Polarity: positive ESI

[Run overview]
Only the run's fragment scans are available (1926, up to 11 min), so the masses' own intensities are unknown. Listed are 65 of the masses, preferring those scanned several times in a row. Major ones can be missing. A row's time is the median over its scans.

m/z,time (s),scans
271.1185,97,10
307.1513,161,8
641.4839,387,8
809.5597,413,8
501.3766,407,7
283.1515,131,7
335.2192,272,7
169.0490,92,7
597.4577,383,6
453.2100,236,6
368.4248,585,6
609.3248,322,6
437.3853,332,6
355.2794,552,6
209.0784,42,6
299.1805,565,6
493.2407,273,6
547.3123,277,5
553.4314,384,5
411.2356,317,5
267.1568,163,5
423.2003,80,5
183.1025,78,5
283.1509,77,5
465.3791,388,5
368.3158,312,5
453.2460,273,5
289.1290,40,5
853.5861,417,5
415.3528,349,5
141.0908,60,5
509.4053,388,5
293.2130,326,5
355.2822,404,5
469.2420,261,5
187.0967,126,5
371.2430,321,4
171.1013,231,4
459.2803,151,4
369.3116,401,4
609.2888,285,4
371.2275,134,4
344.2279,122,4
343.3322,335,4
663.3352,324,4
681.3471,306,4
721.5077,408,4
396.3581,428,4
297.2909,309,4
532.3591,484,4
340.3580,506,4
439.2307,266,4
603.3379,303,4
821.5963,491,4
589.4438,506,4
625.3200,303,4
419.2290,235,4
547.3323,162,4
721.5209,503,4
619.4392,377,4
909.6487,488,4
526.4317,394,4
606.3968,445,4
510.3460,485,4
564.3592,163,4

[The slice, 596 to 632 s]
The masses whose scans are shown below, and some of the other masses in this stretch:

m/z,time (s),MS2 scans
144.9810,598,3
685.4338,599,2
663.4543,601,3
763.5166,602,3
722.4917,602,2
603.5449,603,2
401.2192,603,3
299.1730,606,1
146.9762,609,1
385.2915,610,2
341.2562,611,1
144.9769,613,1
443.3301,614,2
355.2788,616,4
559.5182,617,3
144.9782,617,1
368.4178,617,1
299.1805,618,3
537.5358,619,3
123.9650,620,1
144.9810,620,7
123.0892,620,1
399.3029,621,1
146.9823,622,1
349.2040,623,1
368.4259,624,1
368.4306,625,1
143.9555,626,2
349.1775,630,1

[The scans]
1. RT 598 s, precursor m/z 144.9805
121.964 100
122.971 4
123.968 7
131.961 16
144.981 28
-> Likely inorganic or metal-containing ion.

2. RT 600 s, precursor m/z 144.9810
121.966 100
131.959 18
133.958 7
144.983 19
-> Best ion formula, uncertain: C2H7ClO3P+. This scan alone may not settle the call. Much of the strong signal is not assigned to this ion.

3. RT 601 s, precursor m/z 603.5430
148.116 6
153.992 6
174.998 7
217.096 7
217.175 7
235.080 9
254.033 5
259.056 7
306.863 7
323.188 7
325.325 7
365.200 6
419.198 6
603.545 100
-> Best ion formula, uncertain: C36H72N2NaO3+. This ion alone may not settle the call.

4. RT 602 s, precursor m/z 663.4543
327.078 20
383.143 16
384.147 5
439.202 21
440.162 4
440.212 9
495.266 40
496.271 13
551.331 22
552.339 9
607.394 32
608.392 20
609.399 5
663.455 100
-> Likely Tris(2,4-di-tert-butylphenyl)phosphate, CC(C)(C)c1ccc(OP(=O)(Oc2ccc(C(C)(C)C)cc2C(C)(C)C)Oc2ccc(C(C)(C)C)cc2C(C)(C)C)c(C(C)(C)C)c1 (C42H63O4P, [M+H]+).

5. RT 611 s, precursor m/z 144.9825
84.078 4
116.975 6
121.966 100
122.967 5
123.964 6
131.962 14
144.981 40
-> Likely inorganic or metal-containing ion.

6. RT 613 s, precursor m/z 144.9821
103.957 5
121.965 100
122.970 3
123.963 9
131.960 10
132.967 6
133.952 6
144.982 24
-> Likely inorganic or metal-containing ion.

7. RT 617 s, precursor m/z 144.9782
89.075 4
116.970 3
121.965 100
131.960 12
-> Likely inorganic or metal-containing ion.

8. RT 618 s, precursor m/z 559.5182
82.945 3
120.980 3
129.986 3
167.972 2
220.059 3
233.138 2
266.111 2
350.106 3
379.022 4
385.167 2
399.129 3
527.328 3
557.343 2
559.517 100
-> Best ion formula, uncertain: C34H68N2NaO2+. This ion alone may not settle the call.

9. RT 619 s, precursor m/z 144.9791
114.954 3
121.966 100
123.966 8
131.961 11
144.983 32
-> Likely inorganic or metal-containing ion. This scan alone may not settle the call.

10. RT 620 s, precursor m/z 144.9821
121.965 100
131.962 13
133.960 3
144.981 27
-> Likely inorganic or metal-containing ion.

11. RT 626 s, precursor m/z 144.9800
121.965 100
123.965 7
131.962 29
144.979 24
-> Likely inorganic or metal-containing ion.

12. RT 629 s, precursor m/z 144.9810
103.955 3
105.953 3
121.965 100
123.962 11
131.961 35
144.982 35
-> Likely inorganic or metal-containing ion.

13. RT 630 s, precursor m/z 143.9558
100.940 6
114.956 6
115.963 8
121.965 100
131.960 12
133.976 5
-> Likely inorganic or metal-containing ion. This scan alone may not settle the call.

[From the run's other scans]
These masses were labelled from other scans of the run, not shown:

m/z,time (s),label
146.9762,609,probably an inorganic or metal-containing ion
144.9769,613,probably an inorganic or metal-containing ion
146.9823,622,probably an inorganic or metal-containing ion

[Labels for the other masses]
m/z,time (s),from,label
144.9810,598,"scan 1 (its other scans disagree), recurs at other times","probably an inorganic or metal-containing ion (perhaps background, or a peak's tail)"
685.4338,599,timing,"probably [M+Na]+ of the molecule that gives 663.4543 (likely Tris(2,4-di-tert-butylphenyl)phosphate), usually a lab contaminant"
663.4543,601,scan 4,"likely Tris(2,4-di-tert-butylphenyl)phosphate, C42H63O4P [M+H]+, usually a lab contaminant"
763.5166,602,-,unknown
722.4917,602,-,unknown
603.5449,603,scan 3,tentatively C36H72N2NaO3+
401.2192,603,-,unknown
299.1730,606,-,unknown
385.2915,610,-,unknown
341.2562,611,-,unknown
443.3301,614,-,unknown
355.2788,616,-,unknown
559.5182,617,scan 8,tentatively C34H68N2NaO2+
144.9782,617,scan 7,probably an inorganic or metal-containing ion
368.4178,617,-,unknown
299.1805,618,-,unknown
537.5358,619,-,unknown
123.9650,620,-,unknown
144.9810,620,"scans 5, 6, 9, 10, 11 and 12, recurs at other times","probably an inorganic or metal-containing ion (perhaps background, or a peak's tail)"
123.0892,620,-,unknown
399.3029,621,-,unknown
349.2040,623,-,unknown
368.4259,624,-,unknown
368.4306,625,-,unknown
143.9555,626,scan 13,probably an inorganic or metal-containing ion
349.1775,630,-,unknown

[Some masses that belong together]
- At 601 s, 2 masses probably come from one molecule, likely Tris(2,4-di-tert-butylphenyl)phosphate (C42H63O4P), usually a lab contaminant: 663.4543 [M+H]+ and 685.4338 [M+Na]+.